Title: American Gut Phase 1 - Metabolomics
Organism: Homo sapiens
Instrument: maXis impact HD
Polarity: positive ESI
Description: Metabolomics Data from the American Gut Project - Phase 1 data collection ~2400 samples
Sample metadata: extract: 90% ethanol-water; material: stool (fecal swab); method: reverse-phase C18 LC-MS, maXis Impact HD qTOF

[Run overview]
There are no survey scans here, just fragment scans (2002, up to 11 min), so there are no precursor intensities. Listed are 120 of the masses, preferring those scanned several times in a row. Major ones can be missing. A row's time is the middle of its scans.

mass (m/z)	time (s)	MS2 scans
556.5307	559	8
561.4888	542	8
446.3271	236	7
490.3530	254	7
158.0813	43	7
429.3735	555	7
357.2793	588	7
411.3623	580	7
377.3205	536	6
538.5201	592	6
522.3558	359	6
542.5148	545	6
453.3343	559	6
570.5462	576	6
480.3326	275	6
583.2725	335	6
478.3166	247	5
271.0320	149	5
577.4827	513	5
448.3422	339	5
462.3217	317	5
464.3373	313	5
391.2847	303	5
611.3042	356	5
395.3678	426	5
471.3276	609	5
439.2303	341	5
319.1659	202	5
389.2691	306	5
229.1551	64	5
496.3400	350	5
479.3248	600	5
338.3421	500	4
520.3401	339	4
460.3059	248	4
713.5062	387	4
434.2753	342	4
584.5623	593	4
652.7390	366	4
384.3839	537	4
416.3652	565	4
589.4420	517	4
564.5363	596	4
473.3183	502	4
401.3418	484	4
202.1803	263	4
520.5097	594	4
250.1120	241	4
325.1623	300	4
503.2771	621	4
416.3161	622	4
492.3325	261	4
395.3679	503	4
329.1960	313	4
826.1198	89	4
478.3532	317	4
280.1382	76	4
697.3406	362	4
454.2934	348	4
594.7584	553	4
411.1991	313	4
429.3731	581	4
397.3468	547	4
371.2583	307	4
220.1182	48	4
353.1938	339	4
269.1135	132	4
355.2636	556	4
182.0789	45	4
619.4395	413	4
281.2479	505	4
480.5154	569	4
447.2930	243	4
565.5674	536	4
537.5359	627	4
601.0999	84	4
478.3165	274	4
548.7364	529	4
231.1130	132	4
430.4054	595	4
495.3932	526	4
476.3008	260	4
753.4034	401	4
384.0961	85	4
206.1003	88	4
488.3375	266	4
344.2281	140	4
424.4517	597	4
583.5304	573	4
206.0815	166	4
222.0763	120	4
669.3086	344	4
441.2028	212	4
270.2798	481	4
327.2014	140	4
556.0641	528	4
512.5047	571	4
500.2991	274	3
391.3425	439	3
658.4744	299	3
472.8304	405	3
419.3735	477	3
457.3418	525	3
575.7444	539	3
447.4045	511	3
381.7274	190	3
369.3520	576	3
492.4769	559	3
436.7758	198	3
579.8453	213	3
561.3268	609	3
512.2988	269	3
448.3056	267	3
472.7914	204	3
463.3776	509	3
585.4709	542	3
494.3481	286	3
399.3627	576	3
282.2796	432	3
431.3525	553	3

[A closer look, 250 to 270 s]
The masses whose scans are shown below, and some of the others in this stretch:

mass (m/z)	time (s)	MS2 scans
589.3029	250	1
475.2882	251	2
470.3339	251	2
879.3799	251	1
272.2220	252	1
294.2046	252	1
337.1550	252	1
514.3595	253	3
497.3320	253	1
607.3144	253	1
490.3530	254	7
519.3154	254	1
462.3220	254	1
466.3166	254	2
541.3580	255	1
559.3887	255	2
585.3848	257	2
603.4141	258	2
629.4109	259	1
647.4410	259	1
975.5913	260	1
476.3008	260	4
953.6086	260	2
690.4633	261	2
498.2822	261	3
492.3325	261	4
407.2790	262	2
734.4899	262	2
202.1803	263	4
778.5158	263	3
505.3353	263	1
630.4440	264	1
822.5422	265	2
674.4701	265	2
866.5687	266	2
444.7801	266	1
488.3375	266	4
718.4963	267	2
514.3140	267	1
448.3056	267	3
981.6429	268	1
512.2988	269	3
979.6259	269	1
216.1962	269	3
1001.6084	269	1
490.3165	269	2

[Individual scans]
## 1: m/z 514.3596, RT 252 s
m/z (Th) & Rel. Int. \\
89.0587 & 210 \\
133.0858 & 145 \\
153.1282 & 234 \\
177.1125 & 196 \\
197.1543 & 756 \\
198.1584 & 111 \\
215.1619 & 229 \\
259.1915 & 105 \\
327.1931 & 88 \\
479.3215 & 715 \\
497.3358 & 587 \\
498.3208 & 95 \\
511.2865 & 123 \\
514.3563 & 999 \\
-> Best ion formula, uncertain: C24H52NO10+. This spectrum alone may not be enough to confirm it.
Candidates for C24H48O10 [M+NH4]+, with the chance of each:
CCCCCCCC(=O)OCCOCCOCCOCCOCCOCCOCCOCCO: 26%
none of these: 74%
Annotated peaks:
89.0587 = C4H9O2+
133.0858 = C6H13O3+
153.1282 = C10H17O+
177.1125 = C8H17O4+
197.1543 = C12H21O2+
479.3215 = C24H47O9+ loss of H2O + NH3
514.3563 = precursor

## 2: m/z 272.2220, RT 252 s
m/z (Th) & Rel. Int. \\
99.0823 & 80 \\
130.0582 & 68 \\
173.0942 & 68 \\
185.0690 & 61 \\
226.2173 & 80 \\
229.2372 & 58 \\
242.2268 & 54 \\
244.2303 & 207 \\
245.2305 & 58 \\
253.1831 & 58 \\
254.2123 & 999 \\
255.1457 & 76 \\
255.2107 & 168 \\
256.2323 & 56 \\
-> The ion is C15H30NO3+.

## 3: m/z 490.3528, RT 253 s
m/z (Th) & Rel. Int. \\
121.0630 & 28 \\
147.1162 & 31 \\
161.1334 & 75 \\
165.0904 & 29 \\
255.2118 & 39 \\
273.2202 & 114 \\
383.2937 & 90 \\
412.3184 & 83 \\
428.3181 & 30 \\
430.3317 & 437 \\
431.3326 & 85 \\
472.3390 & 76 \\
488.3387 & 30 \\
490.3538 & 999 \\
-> Ion C29H48NO5+, likely [M+H]+ of C29H47NO5; structure open. A better scan would help confirm this.
Annotated peaks:
147.1162 = C11H15+
165.0904 = C10H13O2+
273.2202 = C19H29O+
383.2937 = C26H39O2+
430.3317 = C27H44NO3+ loss of C2H4O2
490.3538 = precursor

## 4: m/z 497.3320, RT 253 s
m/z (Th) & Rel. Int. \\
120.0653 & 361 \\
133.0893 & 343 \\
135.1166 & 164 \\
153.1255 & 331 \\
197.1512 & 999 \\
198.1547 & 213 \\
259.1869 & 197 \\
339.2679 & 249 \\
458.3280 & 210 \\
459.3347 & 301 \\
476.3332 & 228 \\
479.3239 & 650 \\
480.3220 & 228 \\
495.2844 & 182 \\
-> By mass alone: 135.1166 C10H15+, 120.0653 C4H10NO3+. Formula: undetermined. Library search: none.

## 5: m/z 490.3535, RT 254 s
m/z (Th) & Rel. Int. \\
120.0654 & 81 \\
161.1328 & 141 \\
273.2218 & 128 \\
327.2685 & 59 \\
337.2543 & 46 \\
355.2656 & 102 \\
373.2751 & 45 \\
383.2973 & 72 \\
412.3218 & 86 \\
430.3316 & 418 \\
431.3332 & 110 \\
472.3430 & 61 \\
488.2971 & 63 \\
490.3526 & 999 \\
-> The ion is C29H48NO5+.
Annotated peaks:
120.0654 = C4H10NO3+
161.1328 = C12H17+
273.2218 = C19H29O+
327.2685 = C23H35O+
373.2751 = C27H35N+•
412.3218 = C27H42NO2+ loss of C2H6O3
430.3316 = C27H44NO3+ loss of C2H4O2
472.3430 = C29H46NO4+ loss of H2O
490.3526 = precursor

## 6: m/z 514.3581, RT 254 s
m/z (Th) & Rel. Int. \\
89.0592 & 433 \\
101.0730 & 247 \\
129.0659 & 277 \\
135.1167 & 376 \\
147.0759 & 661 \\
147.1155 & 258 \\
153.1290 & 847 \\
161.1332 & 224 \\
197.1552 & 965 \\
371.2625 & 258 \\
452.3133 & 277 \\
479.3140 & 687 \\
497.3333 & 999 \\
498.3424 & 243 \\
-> By mass alone: 147.0759 C5H11N2O3+, 135.1167 C10H15+, 129.0659 C5H9N2O2+, 89.0592 C4H9O2+. Formula: undetermined. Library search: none.

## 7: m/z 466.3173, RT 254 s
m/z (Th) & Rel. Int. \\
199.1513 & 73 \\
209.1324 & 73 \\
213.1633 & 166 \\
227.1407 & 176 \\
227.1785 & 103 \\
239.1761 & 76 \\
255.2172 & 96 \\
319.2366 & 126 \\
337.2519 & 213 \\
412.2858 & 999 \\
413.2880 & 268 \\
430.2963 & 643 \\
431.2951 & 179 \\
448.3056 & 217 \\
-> [M+H]+ of C26H43NO6, probably glycocholic acid, CC(CCC(=O)NCC(=O)O)C1CCC2C3C(O)CC4CC(O)CCC4(C)C3CC(O)C12C.

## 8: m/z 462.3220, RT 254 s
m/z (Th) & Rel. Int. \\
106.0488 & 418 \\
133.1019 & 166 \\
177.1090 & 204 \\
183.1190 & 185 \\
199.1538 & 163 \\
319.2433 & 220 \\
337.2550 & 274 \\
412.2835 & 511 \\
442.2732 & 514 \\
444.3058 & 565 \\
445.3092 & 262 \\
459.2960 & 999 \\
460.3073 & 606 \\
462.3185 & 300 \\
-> The ion is C27H44NO5+.

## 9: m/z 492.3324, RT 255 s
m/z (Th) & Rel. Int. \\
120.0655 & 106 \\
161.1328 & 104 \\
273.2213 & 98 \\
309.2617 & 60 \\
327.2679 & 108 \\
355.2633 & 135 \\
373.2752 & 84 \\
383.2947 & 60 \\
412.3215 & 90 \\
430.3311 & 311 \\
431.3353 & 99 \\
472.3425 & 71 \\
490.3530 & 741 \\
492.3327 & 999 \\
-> Best ion formula, uncertain: C28H46NO6+. A better scan would help confirm this.
Annotated peaks:
120.0655 = C4H10NO3+
161.1328 = C12H17+
273.2213 = C19H29O+
327.2679 = C23H35O+
355.2633 = C24H35O2+
373.2752 = C27H35N+•
383.2947 = C26H39O2+
412.3215 = C27H42NO2+ loss of CH4O4
430.3311 = C27H44NO3+ loss of CH2O3
492.3327 = precursor

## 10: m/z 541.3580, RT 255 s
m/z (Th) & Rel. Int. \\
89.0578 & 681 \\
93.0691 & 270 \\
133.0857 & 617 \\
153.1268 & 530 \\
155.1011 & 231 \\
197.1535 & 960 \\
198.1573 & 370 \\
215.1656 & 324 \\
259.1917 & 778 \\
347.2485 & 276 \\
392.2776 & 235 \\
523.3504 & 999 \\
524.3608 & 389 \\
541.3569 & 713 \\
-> Best ion formula, uncertain: C26H53O11+. This spectrum alone may not be enough to confirm it.

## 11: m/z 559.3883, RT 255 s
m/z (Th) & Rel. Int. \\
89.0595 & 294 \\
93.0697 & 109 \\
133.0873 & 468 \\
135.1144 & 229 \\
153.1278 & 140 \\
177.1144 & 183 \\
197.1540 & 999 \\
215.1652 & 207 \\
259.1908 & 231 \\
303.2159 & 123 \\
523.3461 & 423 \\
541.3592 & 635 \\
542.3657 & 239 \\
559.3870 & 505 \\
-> By mass alone: 93.0697 C7H9+, 89.0595 C4H9O2+. Formula: undetermined. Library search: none.

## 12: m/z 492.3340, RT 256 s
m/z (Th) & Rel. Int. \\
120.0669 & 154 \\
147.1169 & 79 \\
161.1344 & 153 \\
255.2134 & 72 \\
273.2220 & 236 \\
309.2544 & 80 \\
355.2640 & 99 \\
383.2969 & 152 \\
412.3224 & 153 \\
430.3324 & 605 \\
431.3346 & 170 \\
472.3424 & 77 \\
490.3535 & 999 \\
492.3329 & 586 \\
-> Best ion formula, uncertain: C28H46NO6+. A better scan would help confirm this.

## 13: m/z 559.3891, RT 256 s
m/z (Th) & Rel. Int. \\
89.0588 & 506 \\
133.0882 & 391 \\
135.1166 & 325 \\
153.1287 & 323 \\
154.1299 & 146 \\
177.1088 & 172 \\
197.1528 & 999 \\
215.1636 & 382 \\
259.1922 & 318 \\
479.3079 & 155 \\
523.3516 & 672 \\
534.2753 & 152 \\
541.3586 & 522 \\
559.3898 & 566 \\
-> By mass alone: 135.1166 C10H15+. Formula: undetermined. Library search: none.

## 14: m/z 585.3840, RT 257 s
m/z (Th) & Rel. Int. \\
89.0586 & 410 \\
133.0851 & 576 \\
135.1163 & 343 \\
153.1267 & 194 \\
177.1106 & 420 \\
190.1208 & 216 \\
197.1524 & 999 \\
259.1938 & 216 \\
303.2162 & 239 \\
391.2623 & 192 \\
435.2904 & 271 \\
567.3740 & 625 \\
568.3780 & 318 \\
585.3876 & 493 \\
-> Neutral losses: H2O to 567.3740. By mass alone: 135.1163 C10H15+. Formula: undetermined. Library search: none.

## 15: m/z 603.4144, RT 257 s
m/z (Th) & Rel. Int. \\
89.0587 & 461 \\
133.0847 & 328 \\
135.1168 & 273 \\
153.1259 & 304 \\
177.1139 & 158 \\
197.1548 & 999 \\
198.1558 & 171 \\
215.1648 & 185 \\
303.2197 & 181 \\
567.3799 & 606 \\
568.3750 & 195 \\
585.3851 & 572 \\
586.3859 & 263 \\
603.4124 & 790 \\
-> Neutral losses: H2O + NH3 to 568.3750. By mass alone: 135.1168 C10H15+. Formula: undetermined. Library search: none.

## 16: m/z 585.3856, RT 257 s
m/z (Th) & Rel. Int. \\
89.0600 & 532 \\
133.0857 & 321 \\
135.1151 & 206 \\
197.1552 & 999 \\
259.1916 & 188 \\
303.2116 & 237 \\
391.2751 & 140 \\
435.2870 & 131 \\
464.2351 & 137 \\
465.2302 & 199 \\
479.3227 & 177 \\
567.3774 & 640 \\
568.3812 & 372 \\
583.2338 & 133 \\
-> By mass alone: 133.0857 C6H13O3+, 89.0600 C4H9O2+. Formula: undetermined. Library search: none.

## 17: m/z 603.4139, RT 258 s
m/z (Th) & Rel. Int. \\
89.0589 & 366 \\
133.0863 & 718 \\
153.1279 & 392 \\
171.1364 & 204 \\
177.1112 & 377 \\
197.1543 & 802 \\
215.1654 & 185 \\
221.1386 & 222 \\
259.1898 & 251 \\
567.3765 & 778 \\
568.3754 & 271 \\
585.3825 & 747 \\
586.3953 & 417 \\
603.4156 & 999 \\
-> Neutral losses: H2O + NH3 to 568.3754. By mass alone: 133.0863 C6H13O3+. Formula: undetermined. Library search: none.

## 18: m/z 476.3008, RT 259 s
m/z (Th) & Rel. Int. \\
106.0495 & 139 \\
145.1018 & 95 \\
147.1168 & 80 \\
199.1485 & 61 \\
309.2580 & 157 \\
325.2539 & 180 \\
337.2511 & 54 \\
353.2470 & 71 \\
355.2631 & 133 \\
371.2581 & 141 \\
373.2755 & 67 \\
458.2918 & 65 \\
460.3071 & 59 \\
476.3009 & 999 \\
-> Ion C27H42NO6+, likely [M+H]+ of C27H41NO6; structure open.
Annotated peaks:
106.0495 = C3H8NO3+
145.1018 = C11H13+
147.1168 = C11H15+
199.1485 = C15H19+
309.2580 = C23H33+
337.2511 = C24H33O+
353.2470 = C24H33O2+
355.2631 = C24H35O2+
371.2581 = C24H35O3+
476.3009 = precursor

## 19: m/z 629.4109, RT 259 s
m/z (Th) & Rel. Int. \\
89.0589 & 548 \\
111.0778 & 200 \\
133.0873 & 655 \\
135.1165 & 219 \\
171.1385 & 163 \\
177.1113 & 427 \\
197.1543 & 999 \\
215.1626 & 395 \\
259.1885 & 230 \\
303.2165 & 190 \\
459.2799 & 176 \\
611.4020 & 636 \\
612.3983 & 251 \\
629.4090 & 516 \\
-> Best ion formula, uncertain: C30H61O13+.

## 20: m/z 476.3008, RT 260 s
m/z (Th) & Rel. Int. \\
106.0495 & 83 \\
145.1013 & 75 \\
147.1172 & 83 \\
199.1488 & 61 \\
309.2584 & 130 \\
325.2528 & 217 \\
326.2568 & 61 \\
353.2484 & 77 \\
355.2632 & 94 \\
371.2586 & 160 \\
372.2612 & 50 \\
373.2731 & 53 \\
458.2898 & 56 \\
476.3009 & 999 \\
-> The ion is C27H42NO6+. Class: Steroids and steroid derivatives.
Annotated peaks:
106.0495 = C3H8NO3+
145.1013 = C11H13+
147.1172 = C11H15+
199.1488 = C15H19+
309.2584 = C23H33+
325.2528 = C23H33O+
353.2484 = C24H33O2+
355.2632 = C24H35O2+
371.2586 = C24H35O3+
373.2731 = C24H37O3+
458.2898 = C27H40NO5+ loss of H2O
476.3009 = precursor

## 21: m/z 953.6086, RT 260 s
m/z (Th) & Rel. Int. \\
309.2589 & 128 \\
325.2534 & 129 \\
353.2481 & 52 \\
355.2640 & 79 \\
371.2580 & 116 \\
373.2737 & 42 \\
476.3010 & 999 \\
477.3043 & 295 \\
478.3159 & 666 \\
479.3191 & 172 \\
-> Best ion formula, uncertain: C52H86N2NaO12+. A better scan would help confirm this.
Annotated peaks:
353.2481 = C24H33O2+
355.2640 = C24H35O2+
371.2580 = C24H35O3+
373.2737 = C24H37O3+
476.3010 = C27H42NO6+
478.3159 = C27H44NO6+

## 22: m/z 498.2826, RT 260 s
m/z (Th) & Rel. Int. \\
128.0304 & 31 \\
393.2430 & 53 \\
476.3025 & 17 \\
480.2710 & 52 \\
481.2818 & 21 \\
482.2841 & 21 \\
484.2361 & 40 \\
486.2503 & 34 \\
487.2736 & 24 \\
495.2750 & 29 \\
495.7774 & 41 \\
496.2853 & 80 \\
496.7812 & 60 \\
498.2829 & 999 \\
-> Appears at about the same time as scan 18, and together they fit one molecule, C27H41NO6, as [M+H]+ there and [M+Na]+ here. The ion is then C27H41NNaO6+.

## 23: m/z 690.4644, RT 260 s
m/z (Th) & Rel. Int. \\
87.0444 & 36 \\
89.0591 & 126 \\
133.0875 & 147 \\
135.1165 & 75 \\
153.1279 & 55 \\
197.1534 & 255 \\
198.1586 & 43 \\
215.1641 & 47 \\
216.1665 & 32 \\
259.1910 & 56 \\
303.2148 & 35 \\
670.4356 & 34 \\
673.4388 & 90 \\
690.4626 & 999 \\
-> Neutral losses: NH3 to 673.4388. By mass alone: 135.1165 C10H15+, 89.0591 C4H9O2+, 87.0444 C4H7O2+. Formula: undetermined. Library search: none.

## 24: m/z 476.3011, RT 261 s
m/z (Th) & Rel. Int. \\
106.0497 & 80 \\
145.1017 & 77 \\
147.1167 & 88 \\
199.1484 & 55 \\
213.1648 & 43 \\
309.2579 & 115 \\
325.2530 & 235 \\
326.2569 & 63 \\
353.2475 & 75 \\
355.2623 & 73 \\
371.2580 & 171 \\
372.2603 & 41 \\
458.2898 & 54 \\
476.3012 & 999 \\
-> Ion C27H42NO6+, likely [M+H]+ of C27H41NO6; structure open.
Annotated peaks:
106.0497 = C3H8NO3+
145.1017 = C11H13+
147.1167 = C11H15+
199.1484 = C15H19+
309.2579 = C23H33+
325.2530 = C23H33O+
353.2475 = C24H33O2+
355.2623 = C24H35O2+
371.2580 = C24H35O3+
458.2898 = C27H40NO5+ loss of H2O
476.3012 = precursor

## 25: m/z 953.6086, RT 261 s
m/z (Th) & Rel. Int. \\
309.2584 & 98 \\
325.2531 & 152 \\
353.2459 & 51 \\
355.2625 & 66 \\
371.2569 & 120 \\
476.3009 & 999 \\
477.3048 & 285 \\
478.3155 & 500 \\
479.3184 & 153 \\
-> Best ion formula, uncertain: C52H86N2NaO12+. A better scan would help confirm this.
Annotated peaks:
309.2584 = C23H33+
325.2531 = C23H33O+
355.2625 = C24H35O2+
371.2569 = C24H35O3+
476.3009 = C27H42NO6+
478.3155 = C27H44NO6+

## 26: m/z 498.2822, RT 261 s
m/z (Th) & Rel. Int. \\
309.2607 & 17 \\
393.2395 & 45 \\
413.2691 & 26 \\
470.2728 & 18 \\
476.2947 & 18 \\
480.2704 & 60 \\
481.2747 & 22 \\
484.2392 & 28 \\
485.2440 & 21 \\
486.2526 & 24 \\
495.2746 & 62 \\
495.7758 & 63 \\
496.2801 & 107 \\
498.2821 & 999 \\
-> Elutes with scan 18, and the two masses fit one molecule, C27H41NO6, as [M+H]+ there and [M+Na]+ here. The ion is then C27H41NNaO6+.

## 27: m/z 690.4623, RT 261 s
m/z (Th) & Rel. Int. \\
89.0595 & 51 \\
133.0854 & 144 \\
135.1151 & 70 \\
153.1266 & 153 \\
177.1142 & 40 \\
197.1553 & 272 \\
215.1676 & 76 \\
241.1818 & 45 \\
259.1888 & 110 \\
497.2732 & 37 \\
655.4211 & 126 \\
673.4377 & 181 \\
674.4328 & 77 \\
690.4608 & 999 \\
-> By mass alone: 133.0854 C6H13O3+, 89.0595 C4H9O2+. Formula: undetermined. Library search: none.

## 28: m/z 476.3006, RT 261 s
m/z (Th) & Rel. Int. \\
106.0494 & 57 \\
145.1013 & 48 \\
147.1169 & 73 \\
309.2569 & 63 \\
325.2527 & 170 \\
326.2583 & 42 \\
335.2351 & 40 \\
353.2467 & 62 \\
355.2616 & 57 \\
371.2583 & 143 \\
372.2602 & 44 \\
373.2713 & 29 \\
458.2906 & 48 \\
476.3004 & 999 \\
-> Ion C27H42NO6+, likely [M+H]+ of C27H41NO6; structure open.
Annotated peaks:
106.0494 = C3H8NO3+
145.1013 = C11H13+
147.1169 = C11H15+
309.2569 = C23H33+
325.2527 = C23H33O+
353.2467 = C24H33O2+
355.2616 = C24H35O2+
371.2583 = C24H35O3+
458.2906 = C27H40NO5+ loss of H2O
476.3004 = precursor

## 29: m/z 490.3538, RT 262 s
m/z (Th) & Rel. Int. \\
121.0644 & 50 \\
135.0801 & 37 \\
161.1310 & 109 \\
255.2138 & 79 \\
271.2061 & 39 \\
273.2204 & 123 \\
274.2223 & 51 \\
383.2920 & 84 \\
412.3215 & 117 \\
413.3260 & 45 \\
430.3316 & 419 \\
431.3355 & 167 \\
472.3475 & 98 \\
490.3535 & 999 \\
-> Ion C29H48NO5+, likely [M+H]+ of C29H47NO5; structure open. Class: Steroids and steroid derivatives. A better scan would help confirm this.
Annotated peaks:
121.0644 = C8H9O+
135.0801 = C9H11O+
271.2061 = C19H27O+
273.2204 = C19H29O+
412.3215 = C27H42NO2+ loss of C2H6O3
430.3316 = C27H44NO3+ loss of C2H4O2
490.3535 = precursor

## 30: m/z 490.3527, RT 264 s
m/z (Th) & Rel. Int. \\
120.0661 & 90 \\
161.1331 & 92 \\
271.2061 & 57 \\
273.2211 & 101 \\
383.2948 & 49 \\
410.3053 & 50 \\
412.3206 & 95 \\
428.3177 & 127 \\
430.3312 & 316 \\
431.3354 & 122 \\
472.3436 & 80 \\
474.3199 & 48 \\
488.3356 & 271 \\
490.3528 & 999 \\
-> Ion C29H48NO5+, likely [M+H]+ of C29H47NO5; structure open. Class: Steroids and steroid derivatives.
Candidates for C29H47NO5 [M+H]+, with the chance of each:
CC(=O)OC1CC(CO)CNC12OC1CC3C4CCC5CC(O)CCC5(C)C4CCC3(C)C1C2C (in silico): 10%
CC(=O)OC1CCC2(C)C(CCC3C2CCC2(C)C3CC3OC4(NCC(CO)CC4O)C(C)C32)C1 (in silico): 3%
none of these: 87%
Annotated peaks:
120.0661 = C4H10NO3+
161.1331 = C12H17+
271.2061 = C19H27O+
273.2211 = C19H29O+
383.2948 = C26H39O2+
410.3053 = C27H40NO2+
412.3206 = C27H42NO2+ loss of C2H6O3
430.3312 = C27H44NO3+ loss of C2H4O2
474.3199 = C28H44NO5+ loss of CH4
490.3528 = precursor

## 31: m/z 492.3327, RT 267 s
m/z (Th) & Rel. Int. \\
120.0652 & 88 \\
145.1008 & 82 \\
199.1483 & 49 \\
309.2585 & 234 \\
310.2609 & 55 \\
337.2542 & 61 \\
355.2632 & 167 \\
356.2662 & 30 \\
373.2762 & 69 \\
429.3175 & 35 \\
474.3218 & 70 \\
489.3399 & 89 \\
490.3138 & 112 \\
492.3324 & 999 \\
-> Ion C28H46NO6+, likely [M+H]+ of C28H45NO6; structure open.

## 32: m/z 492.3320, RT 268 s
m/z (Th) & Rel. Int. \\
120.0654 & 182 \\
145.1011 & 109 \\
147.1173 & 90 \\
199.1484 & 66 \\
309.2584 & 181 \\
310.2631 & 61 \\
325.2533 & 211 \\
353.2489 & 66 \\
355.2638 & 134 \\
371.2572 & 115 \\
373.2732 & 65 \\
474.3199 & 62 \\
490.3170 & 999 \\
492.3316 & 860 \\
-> Ion C28H46NO6+, likely [M+H]+ of C28H45NO6; structure open.

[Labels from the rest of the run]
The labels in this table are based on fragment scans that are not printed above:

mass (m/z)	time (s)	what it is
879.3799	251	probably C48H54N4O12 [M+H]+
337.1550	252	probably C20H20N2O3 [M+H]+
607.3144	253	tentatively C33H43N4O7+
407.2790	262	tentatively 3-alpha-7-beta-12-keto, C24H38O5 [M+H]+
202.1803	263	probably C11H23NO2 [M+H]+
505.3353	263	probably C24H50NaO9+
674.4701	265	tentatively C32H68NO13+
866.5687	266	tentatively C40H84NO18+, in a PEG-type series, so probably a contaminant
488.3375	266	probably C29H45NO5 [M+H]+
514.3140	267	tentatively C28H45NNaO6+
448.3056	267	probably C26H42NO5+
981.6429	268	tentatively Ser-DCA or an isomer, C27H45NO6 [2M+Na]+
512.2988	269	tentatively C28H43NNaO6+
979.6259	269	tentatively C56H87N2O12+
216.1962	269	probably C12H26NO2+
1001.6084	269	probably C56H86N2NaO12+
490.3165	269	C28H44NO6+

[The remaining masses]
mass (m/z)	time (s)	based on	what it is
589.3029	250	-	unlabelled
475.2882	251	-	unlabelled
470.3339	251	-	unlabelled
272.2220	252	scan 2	probably C15H30NO3+
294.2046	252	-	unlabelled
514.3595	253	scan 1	tentatively C24H52NO10+
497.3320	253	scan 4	unlabelled
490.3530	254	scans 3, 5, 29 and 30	probably C29H47NO5 [M+H]+
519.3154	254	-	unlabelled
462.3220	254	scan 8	probably C27H44NO5+
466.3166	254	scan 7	likely glycocholic acid, C26H43NO6 [M+H]+
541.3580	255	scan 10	tentatively C26H53O11+
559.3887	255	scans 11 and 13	unlabelled
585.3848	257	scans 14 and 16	unlabelled
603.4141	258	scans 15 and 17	unlabelled
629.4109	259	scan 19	tentatively C30H61O13+
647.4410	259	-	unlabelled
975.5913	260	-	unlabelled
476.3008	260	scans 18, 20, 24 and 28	probably C27H41NO6 [M+H]+
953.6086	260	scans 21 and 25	tentatively C52H86N2NaO12+
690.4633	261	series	likely a PEG-type polymer or detergent, in a series 44.026 Da apart in neutral mass
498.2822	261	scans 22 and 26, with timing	probably [M+Na]+ of the molecule that gives 476.3008 (C27H41NO6)
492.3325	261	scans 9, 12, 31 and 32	probably C28H45NO6 [M+H]+
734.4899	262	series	likely a PEG-type polymer or detergent, in a series 44.026 Da apart in neutral mass
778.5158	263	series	likely a PEG-type polymer or detergent, in a series 44.026 Da apart in neutral mass
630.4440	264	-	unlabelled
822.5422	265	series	likely a PEG-type polymer or detergent, in a series 44.026 Da apart in neutral mass
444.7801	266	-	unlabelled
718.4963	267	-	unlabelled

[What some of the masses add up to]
- At 260 s, 2 masses probably come from one molecule, C27H41NO6: 476.3008 [M+H]+ and 498.2822 [M+Na]+.